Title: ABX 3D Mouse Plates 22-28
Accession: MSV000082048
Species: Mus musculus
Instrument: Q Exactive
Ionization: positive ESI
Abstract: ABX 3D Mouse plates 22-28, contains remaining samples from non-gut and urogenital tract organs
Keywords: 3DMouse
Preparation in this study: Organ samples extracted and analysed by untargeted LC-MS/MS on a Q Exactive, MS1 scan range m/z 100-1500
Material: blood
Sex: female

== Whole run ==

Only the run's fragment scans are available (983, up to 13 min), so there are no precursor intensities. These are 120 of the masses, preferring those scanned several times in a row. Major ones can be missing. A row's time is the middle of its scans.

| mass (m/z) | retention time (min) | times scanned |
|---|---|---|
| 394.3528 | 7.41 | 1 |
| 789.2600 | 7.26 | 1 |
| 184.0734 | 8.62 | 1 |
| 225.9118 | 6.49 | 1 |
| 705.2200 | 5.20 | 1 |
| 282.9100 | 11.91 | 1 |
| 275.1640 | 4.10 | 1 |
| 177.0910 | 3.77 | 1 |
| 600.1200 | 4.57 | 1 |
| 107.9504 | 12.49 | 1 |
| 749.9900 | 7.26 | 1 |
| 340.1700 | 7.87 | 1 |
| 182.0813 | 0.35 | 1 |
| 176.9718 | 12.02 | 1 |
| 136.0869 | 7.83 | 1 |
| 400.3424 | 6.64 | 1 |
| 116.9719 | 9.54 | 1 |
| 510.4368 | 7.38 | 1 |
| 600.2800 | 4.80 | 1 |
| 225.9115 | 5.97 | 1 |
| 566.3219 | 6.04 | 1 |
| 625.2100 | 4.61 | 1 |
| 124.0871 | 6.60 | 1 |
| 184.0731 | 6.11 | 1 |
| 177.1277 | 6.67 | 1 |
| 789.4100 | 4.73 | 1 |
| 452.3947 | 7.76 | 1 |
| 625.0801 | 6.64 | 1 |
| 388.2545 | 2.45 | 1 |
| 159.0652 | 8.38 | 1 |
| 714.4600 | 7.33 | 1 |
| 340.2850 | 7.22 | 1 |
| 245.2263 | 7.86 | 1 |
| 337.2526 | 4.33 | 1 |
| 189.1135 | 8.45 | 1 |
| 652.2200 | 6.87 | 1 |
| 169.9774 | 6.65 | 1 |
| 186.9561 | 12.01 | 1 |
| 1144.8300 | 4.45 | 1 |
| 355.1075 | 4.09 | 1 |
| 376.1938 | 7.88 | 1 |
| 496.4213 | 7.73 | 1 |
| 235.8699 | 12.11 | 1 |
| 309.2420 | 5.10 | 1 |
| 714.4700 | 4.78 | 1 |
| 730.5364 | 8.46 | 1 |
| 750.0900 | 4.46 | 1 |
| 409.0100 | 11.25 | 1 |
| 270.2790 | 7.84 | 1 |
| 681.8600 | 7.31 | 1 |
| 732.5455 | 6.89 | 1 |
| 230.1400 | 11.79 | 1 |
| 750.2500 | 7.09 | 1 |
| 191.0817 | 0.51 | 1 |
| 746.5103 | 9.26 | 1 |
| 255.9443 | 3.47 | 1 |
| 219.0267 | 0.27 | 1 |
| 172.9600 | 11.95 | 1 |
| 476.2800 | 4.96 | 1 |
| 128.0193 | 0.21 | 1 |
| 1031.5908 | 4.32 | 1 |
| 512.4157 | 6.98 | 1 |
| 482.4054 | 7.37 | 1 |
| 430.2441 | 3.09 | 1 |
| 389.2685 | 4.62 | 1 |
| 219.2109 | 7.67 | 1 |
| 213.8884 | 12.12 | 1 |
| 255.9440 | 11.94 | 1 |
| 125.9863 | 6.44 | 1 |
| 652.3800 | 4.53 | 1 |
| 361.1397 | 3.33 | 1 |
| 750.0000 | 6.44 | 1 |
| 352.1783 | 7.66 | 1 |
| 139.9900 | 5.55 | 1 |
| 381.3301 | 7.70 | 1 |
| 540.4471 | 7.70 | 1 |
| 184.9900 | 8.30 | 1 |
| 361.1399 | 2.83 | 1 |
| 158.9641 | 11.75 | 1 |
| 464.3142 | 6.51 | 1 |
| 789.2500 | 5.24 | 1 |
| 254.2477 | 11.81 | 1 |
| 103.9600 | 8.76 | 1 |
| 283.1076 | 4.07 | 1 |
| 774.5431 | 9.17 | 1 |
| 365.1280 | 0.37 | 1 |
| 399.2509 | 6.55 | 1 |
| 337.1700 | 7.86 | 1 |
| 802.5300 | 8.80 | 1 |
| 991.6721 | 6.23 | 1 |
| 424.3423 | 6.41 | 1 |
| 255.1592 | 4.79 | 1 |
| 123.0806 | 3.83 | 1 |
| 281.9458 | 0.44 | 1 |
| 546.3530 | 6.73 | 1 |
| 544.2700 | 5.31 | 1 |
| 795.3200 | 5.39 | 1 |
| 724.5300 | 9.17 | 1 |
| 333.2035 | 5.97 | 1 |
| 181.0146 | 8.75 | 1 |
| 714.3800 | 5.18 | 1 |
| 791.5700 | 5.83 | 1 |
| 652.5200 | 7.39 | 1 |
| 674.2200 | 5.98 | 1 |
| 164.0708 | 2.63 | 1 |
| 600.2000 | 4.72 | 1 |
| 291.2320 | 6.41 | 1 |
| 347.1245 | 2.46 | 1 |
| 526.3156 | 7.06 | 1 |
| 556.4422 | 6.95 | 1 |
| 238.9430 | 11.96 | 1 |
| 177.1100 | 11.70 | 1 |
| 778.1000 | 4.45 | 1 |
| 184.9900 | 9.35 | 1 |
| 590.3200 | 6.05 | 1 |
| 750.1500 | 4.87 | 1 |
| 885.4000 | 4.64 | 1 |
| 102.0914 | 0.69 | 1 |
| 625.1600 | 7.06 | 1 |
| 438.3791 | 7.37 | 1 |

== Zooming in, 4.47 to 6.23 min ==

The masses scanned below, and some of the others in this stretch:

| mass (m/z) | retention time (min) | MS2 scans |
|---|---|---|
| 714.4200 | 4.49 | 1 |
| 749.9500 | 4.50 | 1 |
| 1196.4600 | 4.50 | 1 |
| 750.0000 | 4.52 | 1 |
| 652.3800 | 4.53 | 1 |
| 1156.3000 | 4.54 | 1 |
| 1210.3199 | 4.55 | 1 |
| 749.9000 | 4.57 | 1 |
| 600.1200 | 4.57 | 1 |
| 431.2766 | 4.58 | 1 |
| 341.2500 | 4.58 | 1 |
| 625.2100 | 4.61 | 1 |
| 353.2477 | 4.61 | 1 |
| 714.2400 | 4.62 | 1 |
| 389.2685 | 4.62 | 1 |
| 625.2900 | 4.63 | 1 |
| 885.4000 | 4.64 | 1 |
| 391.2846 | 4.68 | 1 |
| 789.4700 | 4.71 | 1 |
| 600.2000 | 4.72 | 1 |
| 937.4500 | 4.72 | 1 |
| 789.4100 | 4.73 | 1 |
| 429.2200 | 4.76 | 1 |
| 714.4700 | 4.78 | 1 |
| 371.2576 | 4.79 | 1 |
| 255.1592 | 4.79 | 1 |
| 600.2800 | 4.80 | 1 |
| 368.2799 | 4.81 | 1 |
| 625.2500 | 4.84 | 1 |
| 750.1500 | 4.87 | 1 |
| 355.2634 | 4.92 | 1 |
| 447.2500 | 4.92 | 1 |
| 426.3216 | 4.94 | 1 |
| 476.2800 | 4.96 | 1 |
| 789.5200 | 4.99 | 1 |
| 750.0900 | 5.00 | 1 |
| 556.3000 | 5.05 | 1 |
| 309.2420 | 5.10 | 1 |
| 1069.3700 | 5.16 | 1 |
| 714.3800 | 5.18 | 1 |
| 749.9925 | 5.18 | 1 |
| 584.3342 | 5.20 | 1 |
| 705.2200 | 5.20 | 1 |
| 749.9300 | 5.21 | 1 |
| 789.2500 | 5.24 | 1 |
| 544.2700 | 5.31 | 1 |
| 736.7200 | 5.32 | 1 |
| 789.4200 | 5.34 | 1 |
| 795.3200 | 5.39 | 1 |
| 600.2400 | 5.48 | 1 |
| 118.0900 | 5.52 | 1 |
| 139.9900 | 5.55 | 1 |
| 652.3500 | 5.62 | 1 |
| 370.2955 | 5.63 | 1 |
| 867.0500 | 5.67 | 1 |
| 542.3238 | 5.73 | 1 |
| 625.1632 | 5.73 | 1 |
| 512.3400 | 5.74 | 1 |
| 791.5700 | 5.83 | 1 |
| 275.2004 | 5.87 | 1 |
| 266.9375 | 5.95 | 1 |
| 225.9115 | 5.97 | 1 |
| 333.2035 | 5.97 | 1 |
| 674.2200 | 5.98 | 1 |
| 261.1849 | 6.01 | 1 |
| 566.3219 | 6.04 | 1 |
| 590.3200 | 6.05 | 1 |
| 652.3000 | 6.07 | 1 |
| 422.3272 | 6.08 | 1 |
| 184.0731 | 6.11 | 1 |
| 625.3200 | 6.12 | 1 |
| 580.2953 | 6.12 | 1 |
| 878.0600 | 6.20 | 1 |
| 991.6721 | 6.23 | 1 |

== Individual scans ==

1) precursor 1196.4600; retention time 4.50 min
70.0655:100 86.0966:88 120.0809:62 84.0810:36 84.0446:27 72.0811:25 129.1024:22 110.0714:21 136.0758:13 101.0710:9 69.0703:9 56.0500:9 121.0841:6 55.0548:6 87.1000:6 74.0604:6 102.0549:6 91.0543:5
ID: Fragments with one fitting formula: 136.0758 C8H10NO+, 129.1024 C6H13N2O+, 120.0809 C8H10N+, 110.0714 C5H8N3+, 102.0549 C4H8NO2+, 101.0710 C4H9N2O+, 86.0966 C5H12N+, 84.0810 C5H10N+, 84.0446 C4H6NO+, 74.0604 C3H8NO+, 72.0811 C4H10N+, 70.0655 C4H8N+, 69.0703 C5H9+, 56.0500 C3H6N+, 55.0548 C4H7+.

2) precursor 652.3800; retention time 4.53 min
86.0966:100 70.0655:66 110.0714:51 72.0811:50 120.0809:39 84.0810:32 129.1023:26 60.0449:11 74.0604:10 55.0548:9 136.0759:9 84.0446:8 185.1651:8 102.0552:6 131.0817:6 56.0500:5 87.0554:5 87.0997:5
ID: Tentative formulas, best first: C33H54N3O10+, score 0.17. Fragments with one fitting formula: 136.0759 C8H10NO+, 131.0817 C5H11N2O2+, 129.1023 C6H13N2O+, 120.0809 C8H10N+, 110.0714 C5H8N3+, 102.0552 C4H8NO2+, 87.0554 C3H7N2O+, 86.0966 C5H12N+, 84.0810 C5H10N+, 84.0446 C4H6NO+, 74.0604 C3H8NO+, 72.0811 C4H10N+, 70.0655 C4H8N+, 60.0449 C2H6NO+, 56.0500 C3H6N+, 55.0548 C4H7+.

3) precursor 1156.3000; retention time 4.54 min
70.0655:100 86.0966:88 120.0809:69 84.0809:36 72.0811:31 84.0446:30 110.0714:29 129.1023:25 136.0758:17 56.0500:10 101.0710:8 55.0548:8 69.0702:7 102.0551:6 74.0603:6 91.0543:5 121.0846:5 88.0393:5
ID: Fragments with one fitting formula: 136.0758 C8H10NO+, 129.1023 C6H13N2O+, 120.0809 C8H10N+, 110.0714 C5H8N3+, 102.0551 C4H8NO2+, 101.0710 C4H9N2O+, 91.0543 C7H7+, 88.0393 C3H6NO2+, 86.0966 C5H12N+, 84.0809 C5H10N+, 84.0446 C4H6NO+, 74.0603 C3H8NO+, 72.0811 C4H10N+, 70.0655 C4H8N+, 69.0702 C5H9+, 56.0500 C3H6N+, 55.0548 C4H7+.

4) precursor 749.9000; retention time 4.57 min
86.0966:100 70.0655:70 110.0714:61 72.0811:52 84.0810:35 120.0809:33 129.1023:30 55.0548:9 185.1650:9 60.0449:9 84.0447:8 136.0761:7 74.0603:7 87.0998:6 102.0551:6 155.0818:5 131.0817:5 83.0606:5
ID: Fragments with one fitting formula: 155.0818 C7H11N2O2+, 136.0761 C8H10NO+, 131.0817 C5H11N2O2+, 129.1023 C6H13N2O+, 120.0809 C8H10N+, 110.0714 C5H8N3+, 102.0551 C4H8NO2+, 86.0966 C5H12N+, 84.0810 C5H10N+, 84.0447 C4H6NO+, 74.0603 C3H8NO+, 72.0811 C4H10N+, 70.0655 C4H8N+, 60.0449 C2H6NO+, 55.0548 C4H7+.

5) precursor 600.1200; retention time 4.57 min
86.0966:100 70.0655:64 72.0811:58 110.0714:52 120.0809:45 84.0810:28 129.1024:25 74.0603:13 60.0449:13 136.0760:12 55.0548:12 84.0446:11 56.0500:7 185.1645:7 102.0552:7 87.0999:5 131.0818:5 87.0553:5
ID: Fragments with one fitting formula: 136.0760 C8H10NO+, 131.0818 C5H11N2O2+, 129.1024 C6H13N2O+, 120.0809 C8H10N+, 110.0714 C5H8N3+, 102.0552 C4H8NO2+, 87.0553 C3H7N2O+, 86.0966 C5H12N+, 84.0810 C5H10N+, 84.0446 C4H6NO+, 74.0603 C3H8NO+, 72.0811 C4H10N+, 70.0655 C4H8N+, 60.0449 C2H6NO+, 56.0500 C3H6N+, 55.0548 C4H7+.

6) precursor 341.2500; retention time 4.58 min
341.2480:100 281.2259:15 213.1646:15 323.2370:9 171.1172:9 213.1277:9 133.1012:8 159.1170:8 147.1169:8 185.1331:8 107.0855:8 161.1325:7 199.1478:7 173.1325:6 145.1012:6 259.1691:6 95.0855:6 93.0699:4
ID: Fragments with one fitting formula: 133.1012 C10H13+, 107.0855 C8H11+, 95.0855 C7H11+, 93.0699 C7H9+.

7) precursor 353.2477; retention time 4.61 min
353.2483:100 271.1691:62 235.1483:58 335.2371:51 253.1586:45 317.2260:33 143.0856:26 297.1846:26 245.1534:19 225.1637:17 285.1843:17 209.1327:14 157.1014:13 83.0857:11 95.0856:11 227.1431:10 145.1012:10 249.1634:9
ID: Composition C24H33O2+; not identified further. Class: Steroids and steroid derivatives.
Peaks:
  353.2483: precursor
  335.2371: C24H31O+ (loss of H2O)
  317.2260: C24H29+ (loss of 2 H2O)
  297.1846: C20H25O2+ (loss of C4H8)
  285.1843: C19H25O2+ (loss of C5H8)
  271.1691: C18H23O2+ (loss of C6H10)
  253.1586: C18H21O+
  249.1634: C19H21+
  245.1534: C16H21O2+
  235.1483: C18H19+
  227.1431: C16H19O+
  225.1637: C17H21+
  209.1327: C16H17+
  157.1014: C12H13+
  145.1012: C11H13+
  143.0856: C11H11+
  95.0856: C7H11+
  83.0857: C6H11+

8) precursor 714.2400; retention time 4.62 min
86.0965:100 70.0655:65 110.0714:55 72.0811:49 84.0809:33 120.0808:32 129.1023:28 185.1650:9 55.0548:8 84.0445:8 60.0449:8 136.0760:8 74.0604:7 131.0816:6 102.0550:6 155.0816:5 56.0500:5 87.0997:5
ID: Fragments with one fitting formula: 155.0816 C7H11N2O2+, 136.0760 C8H10NO+, 131.0816 C5H11N2O2+, 129.1023 C6H13N2O+, 120.0808 C8H10N+, 110.0714 C5H8N3+, 102.0550 C4H8NO2+, 86.0965 C5H12N+, 84.0809 C5H10N+, 84.0445 C4H6NO+, 74.0604 C3H8NO+, 72.0811 C4H10N+, 70.0655 C4H8N+, 60.0449 C2H6NO+, 56.0500 C3H6N+, 55.0548 C4H7+.

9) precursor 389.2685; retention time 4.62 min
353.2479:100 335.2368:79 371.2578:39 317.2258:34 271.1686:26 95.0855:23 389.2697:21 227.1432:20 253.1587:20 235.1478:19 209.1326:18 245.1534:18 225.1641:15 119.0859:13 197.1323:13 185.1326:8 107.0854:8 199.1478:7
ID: Composition C24H37O4+; not identified further. Class: Steroids and steroid derivatives.
Peaks:
  389.2697: precursor
  371.2578: C24H35O3+ (loss of H2O)
  353.2479: C24H33O2+ (loss of 2 H2O)
  335.2368: C24H31O+ (loss of 3 H2O)
  317.2258: C24H29+
  271.1686: C18H23O2+
  245.1534: C16H21O2+
  227.1432: C16H19O+
  225.1641: C17H21+
  209.1326: C16H17+
  199.1478: C15H19+
  197.1323: C15H17+
  185.1326: C14H17+
  119.0859: C9H11+
  107.0854: C8H11+
  95.0855: C7H11+

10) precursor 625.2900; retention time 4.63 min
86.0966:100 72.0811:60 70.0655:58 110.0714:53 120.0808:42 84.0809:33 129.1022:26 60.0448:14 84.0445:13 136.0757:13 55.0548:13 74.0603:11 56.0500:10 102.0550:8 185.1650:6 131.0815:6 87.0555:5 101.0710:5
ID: Fragments with one fitting formula: 136.0757 C8H10NO+, 131.0815 C5H11N2O2+, 129.1022 C6H13N2O+, 120.0808 C8H10N+, 110.0714 C5H8N3+, 102.0550 C4H8NO2+, 87.0555 C3H7N2O+, 86.0966 C5H12N+, 84.0809 C5H10N+, 84.0445 C4H6NO+, 74.0603 C3H8NO+, 72.0811 C4H10N+, 70.0655 C4H8N+, 60.0448 C2H6NO+, 56.0500 C3H6N+, 55.0548 C4H7+.

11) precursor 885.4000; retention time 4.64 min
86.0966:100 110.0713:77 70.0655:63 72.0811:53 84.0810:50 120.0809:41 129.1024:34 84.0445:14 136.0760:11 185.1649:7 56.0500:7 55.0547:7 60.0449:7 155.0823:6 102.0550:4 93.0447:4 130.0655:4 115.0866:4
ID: Fragments with one fitting formula: 136.0760 C8H10NO+, 129.1024 C6H13N2O+, 120.0809 C8H10N+, 110.0713 C5H8N3+, 86.0966 C5H12N+, 84.0810 C5H10N+, 84.0445 C4H6NO+, 72.0811 C4H10N+, 70.0655 C4H8N+, 60.0449 C2H6NO+, 56.0500 C3H6N+, 55.0547 C4H7+.

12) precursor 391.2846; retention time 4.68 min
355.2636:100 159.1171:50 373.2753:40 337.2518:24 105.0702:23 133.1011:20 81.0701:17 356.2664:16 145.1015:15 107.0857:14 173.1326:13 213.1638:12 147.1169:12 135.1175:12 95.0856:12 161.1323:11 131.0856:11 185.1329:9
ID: C24H39O4+; most likely C24H38O4 as [M+H]+. No structure assigned. Class: Steroids and steroid derivatives.
Chance of each structure for C24H38O4 [M+H]+:
  CC(CCC(=O)O)C1CCC2C3CC(=O)C4CC(O)CCC4(C)C3CCC12C: 9%
  3beta,7beta-Dihydroxychol-5-en-24-oic Acid, CC(CCC(=O)O)C1CCC2C3C(O)C=C4CC(O)CCC4(C)C3CCC12C: 5%
  something else: 86%
Peaks:
  373.2753: C24H37O3+ (loss of H2O)
  355.2636: C24H35O2+ (loss of 2 H2O)
  337.2518: C24H33O+ (loss of 3 H2O)
  213.1638: C16H21+
  185.1329: C14H17+
  173.1326: C13H17+
  161.1323: C12H17+
  159.1171: C12H15+
  147.1169: C11H15+
  145.1015: C11H13+
  135.1175: C10H15+
  133.1011: C10H13+
  131.0856: C10H11+
  107.0857: C8H11+
  105.0702: C8H9+
  95.0856: C7H11+
  81.0701: C6H9+

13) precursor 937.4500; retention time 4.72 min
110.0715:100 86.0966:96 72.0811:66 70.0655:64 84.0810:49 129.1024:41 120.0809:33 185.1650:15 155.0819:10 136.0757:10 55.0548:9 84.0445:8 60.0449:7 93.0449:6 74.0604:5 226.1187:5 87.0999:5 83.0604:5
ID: Fragments with one fitting formula: 155.0819 C7H11N2O2+, 136.0757 C8H10NO+, 129.1024 C6H13N2O+, 120.0809 C8H10N+, 110.0715 C5H8N3+, 93.0449 C5H5N2+, 86.0966 C5H12N+, 84.0810 C5H10N+, 84.0445 C4H6NO+, 74.0604 C3H8NO+, 72.0811 C4H10N+, 70.0655 C4H8N+, 60.0449 C2H6NO+, 55.0548 C4H7+.

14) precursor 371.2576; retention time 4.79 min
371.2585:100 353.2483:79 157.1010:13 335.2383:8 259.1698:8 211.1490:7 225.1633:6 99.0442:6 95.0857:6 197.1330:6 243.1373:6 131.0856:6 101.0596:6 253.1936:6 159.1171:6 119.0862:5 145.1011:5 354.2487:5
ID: Composition C24H35O3+; not identified further. Class: Steroids and steroid derivatives.
Peaks:
  371.2585: precursor
  353.2483: C24H33O2+ (loss of H2O)
  335.2383: C24H31O+ (loss of 2 H2O)
  259.1698: C17H23O2+
  243.1373: C16H19O2+
  225.1633: C17H21+
  211.1490: C16H19+
  197.1330: C15H17+
  159.1171: C12H15+
  157.1010: C12H13+
  145.1011: C11H13+
  131.0856: C10H11+
  119.0862: C9H11+
  101.0596: C5H9O2+
  99.0442: C5H7O2+
  95.0857: C7H11+

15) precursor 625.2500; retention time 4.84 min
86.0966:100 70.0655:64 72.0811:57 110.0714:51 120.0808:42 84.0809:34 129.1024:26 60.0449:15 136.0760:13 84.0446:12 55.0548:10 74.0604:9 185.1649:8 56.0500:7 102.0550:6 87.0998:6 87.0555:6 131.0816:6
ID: Fragments with one fitting formula: 136.0760 C8H10NO+, 131.0816 C5H11N2O2+, 129.1024 C6H13N2O+, 120.0808 C8H10N+, 110.0714 C5H8N3+, 102.0550 C4H8NO2+, 87.0555 C3H7N2O+, 86.0966 C5H12N+, 84.0809 C5H10N+, 84.0446 C4H6NO+, 74.0604 C3H8NO+, 72.0811 C4H10N+, 70.0655 C4H8N+, 60.0449 C2H6NO+, 56.0500 C3H6N+, 55.0548 C4H7+.

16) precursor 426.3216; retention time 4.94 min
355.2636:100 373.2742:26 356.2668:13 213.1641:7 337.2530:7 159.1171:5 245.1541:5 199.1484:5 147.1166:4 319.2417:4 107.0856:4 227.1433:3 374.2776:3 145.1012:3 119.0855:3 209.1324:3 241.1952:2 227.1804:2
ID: Level 2: cholic acid | C24H40O5 | [M+NH4]+ | CC(CCC(=O)O)C1CCC2C3C(O)CC4CC(O)CCC4(C)C3CC(O)C12C. Class: Lipids and lipid-like molecules > Steroids and steroid derivatives.
Peaks:
  373.2742: C24H37O3+ (loss of 2 H2O + NH3)
  355.2636: C24H35O2+
  337.2530: C24H33O+
  227.1804: C17H23+
  227.1433: C16H19O+
  213.1641: C16H21+
  209.1324: C16H17+
  199.1484: C15H19+
  159.1171: C12H15+
  147.1166: C11H15+
  145.1012: C11H13+
  119.0855: C9H11+
  107.0856: C8H11+

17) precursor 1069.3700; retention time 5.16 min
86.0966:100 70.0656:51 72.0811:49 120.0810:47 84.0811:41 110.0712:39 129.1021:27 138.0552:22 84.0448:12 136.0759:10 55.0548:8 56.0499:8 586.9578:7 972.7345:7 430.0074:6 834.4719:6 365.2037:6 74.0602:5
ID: Fragments with one fitting formula: 138.0552 C7H8NO2+, 136.0759 C8H10NO+, 120.0810 C8H10N+, 110.0712 C5H8N3+, 86.0966 C5H12N+, 84.0811 C5H10N+, 84.0448 C4H6NO+, 74.0602 C3H8NO+, 72.0811 C4H10N+, 70.0656 C4H8N+, 56.0499 C3H6N+, 55.0548 C4H7+.

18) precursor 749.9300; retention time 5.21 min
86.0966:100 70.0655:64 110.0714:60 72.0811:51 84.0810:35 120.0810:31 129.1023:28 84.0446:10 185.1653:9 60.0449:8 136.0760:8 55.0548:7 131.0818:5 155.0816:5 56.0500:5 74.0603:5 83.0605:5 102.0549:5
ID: Fragments with one fitting formula: 155.0816 C7H11N2O2+, 136.0760 C8H10NO+, 131.0818 C5H11N2O2+, 129.1023 C6H13N2O+, 120.0810 C8H10N+, 110.0714 C5H8N3+, 86.0966 C5H12N+, 84.0810 C5H10N+, 84.0446 C4H6NO+, 74.0603 C3H8NO+, 72.0811 C4H10N+, 70.0655 C4H8N+, 60.0449 C2H6NO+, 56.0500 C3H6N+, 55.0548 C4H7+.

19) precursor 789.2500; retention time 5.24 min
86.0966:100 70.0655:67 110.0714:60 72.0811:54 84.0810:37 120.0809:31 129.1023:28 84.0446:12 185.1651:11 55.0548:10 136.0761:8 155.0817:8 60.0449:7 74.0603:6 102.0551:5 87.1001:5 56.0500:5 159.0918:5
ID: Fragments with one fitting formula: 155.0817 C7H11N2O2+, 136.0761 C8H10NO+, 129.1023 C6H13N2O+, 120.0809 C8H10N+, 110.0714 C5H8N3+, 102.0551 C4H8NO2+, 86.0966 C5H12N+, 84.0810 C5H10N+, 84.0446 C4H6NO+, 74.0603 C3H8NO+, 72.0811 C4H10N+, 70.0655 C4H8N+, 60.0449 C2H6NO+, 56.0500 C3H6N+, 55.0548 C4H7+.

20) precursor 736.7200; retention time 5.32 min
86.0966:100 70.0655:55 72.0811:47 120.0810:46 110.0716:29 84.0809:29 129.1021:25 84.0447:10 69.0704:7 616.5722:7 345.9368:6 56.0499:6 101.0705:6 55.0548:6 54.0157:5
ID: Tentative formulas, best first: C47H94NO4+, score 0.52. Assuming C47H94NO4+: peaks explained: 69.0704 C5H9+, 55.0548 C4H7+.

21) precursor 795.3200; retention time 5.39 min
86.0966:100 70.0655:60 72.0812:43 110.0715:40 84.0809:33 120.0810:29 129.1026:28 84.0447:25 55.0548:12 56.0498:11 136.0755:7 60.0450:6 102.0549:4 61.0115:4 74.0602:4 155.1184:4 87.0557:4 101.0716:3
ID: Fragments with one fitting formula: 129.1026 C6H13N2O+, 120.0810 C8H10N+, 110.0715 C5H8N3+, 86.0966 C5H12N+, 84.0809 C5H10N+, 84.0447 C4H6NO+, 72.0812 C4H10N+, 70.0655 C4H8N+, 60.0450 C2H6NO+, 56.0498 C3H6N+, 55.0548 C4H7+.

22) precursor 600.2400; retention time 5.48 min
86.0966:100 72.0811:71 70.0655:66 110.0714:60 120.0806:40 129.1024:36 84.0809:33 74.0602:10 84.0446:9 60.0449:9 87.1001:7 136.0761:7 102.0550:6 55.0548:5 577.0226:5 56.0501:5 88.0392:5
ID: Tentative formulas, best first: C26H38N3O13+, score 0.36. Fragments with one fitting formula: 136.0761 C8H10NO+, 129.1024 C6H13N2O+, 120.0806 C8H10N+, 110.0714 C5H8N3+, 102.0550 C4H8NO2+, 86.0966 C5H12N+, 84.0809 C5H10N+, 84.0446 C4H6NO+, 74.0602 C3H8NO+, 72.0811 C4H10N+, 70.0655 C4H8N+, 60.0449 C2H6NO+, 55.0548 C4H7+.

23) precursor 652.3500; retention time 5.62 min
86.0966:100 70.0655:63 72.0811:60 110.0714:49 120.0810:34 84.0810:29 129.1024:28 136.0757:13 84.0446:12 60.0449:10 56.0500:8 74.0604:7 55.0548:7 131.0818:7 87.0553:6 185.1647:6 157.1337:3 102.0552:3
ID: Fragments with one fitting formula: 136.0757 C8H10NO+, 131.0818 C5H11N2O2+, 129.1024 C6H13N2O+, 120.0810 C8H10N+, 110.0714 C5H8N3+, 87.0553 C3H7N2O+, 86.0966 C5H12N+, 84.0810 C5H10N+, 84.0446 C4H6NO+, 74.0604 C3H8NO+, 72.0811 C4H10N+, 70.0655 C4H8N+, 60.0449 C2H6NO+, 56.0500 C3H6N+, 55.0548 C4H7+.

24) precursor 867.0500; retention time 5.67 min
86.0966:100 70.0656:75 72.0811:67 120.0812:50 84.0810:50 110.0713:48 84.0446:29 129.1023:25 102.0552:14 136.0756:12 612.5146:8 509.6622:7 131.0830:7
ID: Fragments with one fitting formula: 129.1023 C6H13N2O+, 120.0812 C8H10N+, 110.0713 C5H8N3+, 102.0552 C4H8NO2+, 86.0966 C5H12N+, 84.0810 C5H10N+, 84.0446 C4H6NO+, 72.0811 C4H10N+, 70.0656 C4H8N+.

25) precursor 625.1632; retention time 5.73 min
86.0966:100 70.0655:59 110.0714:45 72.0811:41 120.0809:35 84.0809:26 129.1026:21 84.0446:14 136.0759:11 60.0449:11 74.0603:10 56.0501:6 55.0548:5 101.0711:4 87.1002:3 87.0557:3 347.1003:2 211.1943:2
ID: Fragments with one fitting formula: 136.0759 C8H10NO+, 129.1026 C6H13N2O+, 120.0809 C8H10N+, 110.0714 C5H8N3+, 86.0966 C5H12N+, 84.0809 C5H10N+, 84.0446 C4H6NO+, 74.0603 C3H8NO+, 72.0811 C4H10N+, 70.0655 C4H8N+, 60.0449 C2H6NO+, 56.0501 C3H6N+, 55.0548 C4H7+.

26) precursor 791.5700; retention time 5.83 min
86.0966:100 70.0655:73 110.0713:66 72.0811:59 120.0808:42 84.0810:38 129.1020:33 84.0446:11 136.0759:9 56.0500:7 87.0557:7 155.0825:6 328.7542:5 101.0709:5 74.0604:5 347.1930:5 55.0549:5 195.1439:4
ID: Fragments with one fitting formula: 136.0759 C8H10NO+, 120.0808 C8H10N+, 110.0713 C5H8N3+, 101.0709 C4H9N2O+, 87.0557 C3H7N2O+, 86.0966 C5H12N+, 84.0810 C5H10N+, 84.0446 C4H6NO+, 74.0604 C3H8NO+, 72.0811 C4H10N+, 70.0655 C4H8N+, 56.0500 C3H6N+.

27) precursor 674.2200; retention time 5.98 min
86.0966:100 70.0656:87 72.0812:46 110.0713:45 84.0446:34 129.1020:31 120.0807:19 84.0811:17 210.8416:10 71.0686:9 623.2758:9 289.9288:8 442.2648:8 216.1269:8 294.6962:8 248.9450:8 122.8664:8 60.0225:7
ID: Fragments with one fitting formula: 120.0807 C8H10N+, 110.0713 C5H8N3+, 86.0966 C5H12N+, 84.0811 C5H10N+, 84.0446 C4H6NO+, 72.0812 C4H10N+, 70.0656 C4H8N+.

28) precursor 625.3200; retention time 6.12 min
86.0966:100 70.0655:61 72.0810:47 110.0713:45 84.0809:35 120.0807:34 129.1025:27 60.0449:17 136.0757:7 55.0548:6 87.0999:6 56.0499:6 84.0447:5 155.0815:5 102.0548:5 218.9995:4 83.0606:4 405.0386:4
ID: Ion formula probably C28H45N6O10+. This spectrum alone may not be enough to confirm it.
Chance of each structure for C28H44N6O10 [M+H]+:
  CC(NC(=O)C(NC(=O)C(NC(=O)C(NC(=O)C(Cc1ccccc1)NC(=O)C(N)CO)C(C)C)C(C)O)C(C)O)C(=O)O (in silico): 11%
  something else: 89%
Peaks:
  218.9995: C4H3N4O7+
  155.0815: C7H11N2O2+
  136.0757: C8H10NO+
  129.1025: C6H13N2O+
  120.0807: C8H10N+
  110.0713: C5H8N3+
  102.0548: C4H8NO2+
  86.0966: C5H12N+
  84.0809: C5H10N+
  84.0447: C4H6NO+
  83.0606: C4H7N2+
  72.0810: C4H10N+
  70.0655: C4H8N+
  60.0449: C2H6NO+
  56.0499: C3H6N+
  55.0548: C4H7+

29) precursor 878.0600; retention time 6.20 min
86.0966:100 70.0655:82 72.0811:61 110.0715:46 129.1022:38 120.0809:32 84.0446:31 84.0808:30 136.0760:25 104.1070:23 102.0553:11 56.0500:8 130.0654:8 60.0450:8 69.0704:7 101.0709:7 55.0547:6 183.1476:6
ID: Fragments with one fitting formula: 136.0760 C8H10NO+, 130.0654 C9H8N+, 129.1022 C6H13N2O+, 120.0809 C8H10N+, 110.0715 C5H8N3+, 104.1070 C5H14NO+, 102.0553 C4H8NO2+, 101.0709 C4H9N2O+, 86.0966 C5H12N+, 84.0808 C5H10N+, 84.0446 C4H6NO+, 72.0811 C4H10N+, 70.0655 C4H8N+, 69.0704 C5H9+, 60.0450 C2H6NO+, 56.0500 C3H6N+, 55.0547 C4H7+.

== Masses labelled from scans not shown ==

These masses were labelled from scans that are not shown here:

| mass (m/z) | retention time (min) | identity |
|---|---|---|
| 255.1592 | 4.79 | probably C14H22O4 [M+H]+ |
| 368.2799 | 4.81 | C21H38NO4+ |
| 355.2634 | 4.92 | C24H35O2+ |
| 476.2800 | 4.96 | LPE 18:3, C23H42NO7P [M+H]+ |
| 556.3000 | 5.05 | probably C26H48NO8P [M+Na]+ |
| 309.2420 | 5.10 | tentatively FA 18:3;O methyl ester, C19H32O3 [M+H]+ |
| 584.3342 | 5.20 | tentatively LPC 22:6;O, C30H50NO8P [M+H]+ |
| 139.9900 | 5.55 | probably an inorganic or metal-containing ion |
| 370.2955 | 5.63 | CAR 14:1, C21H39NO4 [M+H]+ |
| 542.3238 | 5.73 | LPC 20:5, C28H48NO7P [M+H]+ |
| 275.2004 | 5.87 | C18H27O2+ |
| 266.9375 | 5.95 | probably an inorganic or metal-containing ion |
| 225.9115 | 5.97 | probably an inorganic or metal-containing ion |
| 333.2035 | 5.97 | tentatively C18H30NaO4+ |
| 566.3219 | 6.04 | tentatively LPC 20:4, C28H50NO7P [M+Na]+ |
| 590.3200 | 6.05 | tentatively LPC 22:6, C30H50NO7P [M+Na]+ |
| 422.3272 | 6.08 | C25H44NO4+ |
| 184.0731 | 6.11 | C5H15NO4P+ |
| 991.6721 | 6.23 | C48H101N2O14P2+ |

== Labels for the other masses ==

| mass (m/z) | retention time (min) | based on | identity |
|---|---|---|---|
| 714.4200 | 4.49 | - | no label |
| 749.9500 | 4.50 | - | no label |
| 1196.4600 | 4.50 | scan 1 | no label |
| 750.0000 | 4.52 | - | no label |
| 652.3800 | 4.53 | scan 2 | no label |
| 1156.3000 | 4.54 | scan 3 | no label |
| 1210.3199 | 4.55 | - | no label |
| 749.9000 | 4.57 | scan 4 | no label |
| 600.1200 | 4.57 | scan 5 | no label |
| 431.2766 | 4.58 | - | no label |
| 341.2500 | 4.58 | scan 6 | no label |
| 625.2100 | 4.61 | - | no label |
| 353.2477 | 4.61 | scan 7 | C24H33O2+ |
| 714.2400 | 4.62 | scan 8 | no label |
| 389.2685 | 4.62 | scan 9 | C24H37O4+ |
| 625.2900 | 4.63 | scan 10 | no label |
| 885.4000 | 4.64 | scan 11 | no label |
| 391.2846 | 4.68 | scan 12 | probably C24H38O4 [M+H]+ |
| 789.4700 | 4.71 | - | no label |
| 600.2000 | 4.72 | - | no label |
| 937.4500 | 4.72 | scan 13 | no label |
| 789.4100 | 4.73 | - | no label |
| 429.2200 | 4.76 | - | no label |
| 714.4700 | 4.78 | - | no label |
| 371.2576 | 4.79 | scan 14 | C24H35O3+ |
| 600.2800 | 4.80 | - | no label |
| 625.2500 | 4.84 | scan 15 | no label |
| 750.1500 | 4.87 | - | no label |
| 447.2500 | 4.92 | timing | probably [M+K]+ of the molecule that gives 426.3216 (putatively cholic acid) |
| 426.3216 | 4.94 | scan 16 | putatively cholic acid, C24H40O5 [M+NH4]+ |
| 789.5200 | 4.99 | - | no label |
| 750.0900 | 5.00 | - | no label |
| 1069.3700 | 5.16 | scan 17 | no label |
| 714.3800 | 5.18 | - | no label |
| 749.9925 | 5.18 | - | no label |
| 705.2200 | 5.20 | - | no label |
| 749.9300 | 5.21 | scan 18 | no label |
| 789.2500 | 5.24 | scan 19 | no label |
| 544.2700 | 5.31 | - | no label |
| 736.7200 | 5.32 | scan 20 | no label |
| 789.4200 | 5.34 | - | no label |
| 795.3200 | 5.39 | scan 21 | no label |
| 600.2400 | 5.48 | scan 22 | no label |
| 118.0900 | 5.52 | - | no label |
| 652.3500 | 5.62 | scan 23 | no label |
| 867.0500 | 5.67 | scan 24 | no label |
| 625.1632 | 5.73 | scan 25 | no label |
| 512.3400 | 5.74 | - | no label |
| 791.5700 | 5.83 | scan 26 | no label |
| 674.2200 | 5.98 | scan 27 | no label |
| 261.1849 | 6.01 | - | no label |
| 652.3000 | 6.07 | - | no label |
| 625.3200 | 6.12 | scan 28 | tentatively C28H45N6O10+ |
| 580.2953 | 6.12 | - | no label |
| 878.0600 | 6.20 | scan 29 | no label |

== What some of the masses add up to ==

- At 4.94 min, 2 masses probably come from one molecule, putatively cholic acid (C24H40O5): 426.3216 [M+NH4]+ and 447.2500 [M+K]+.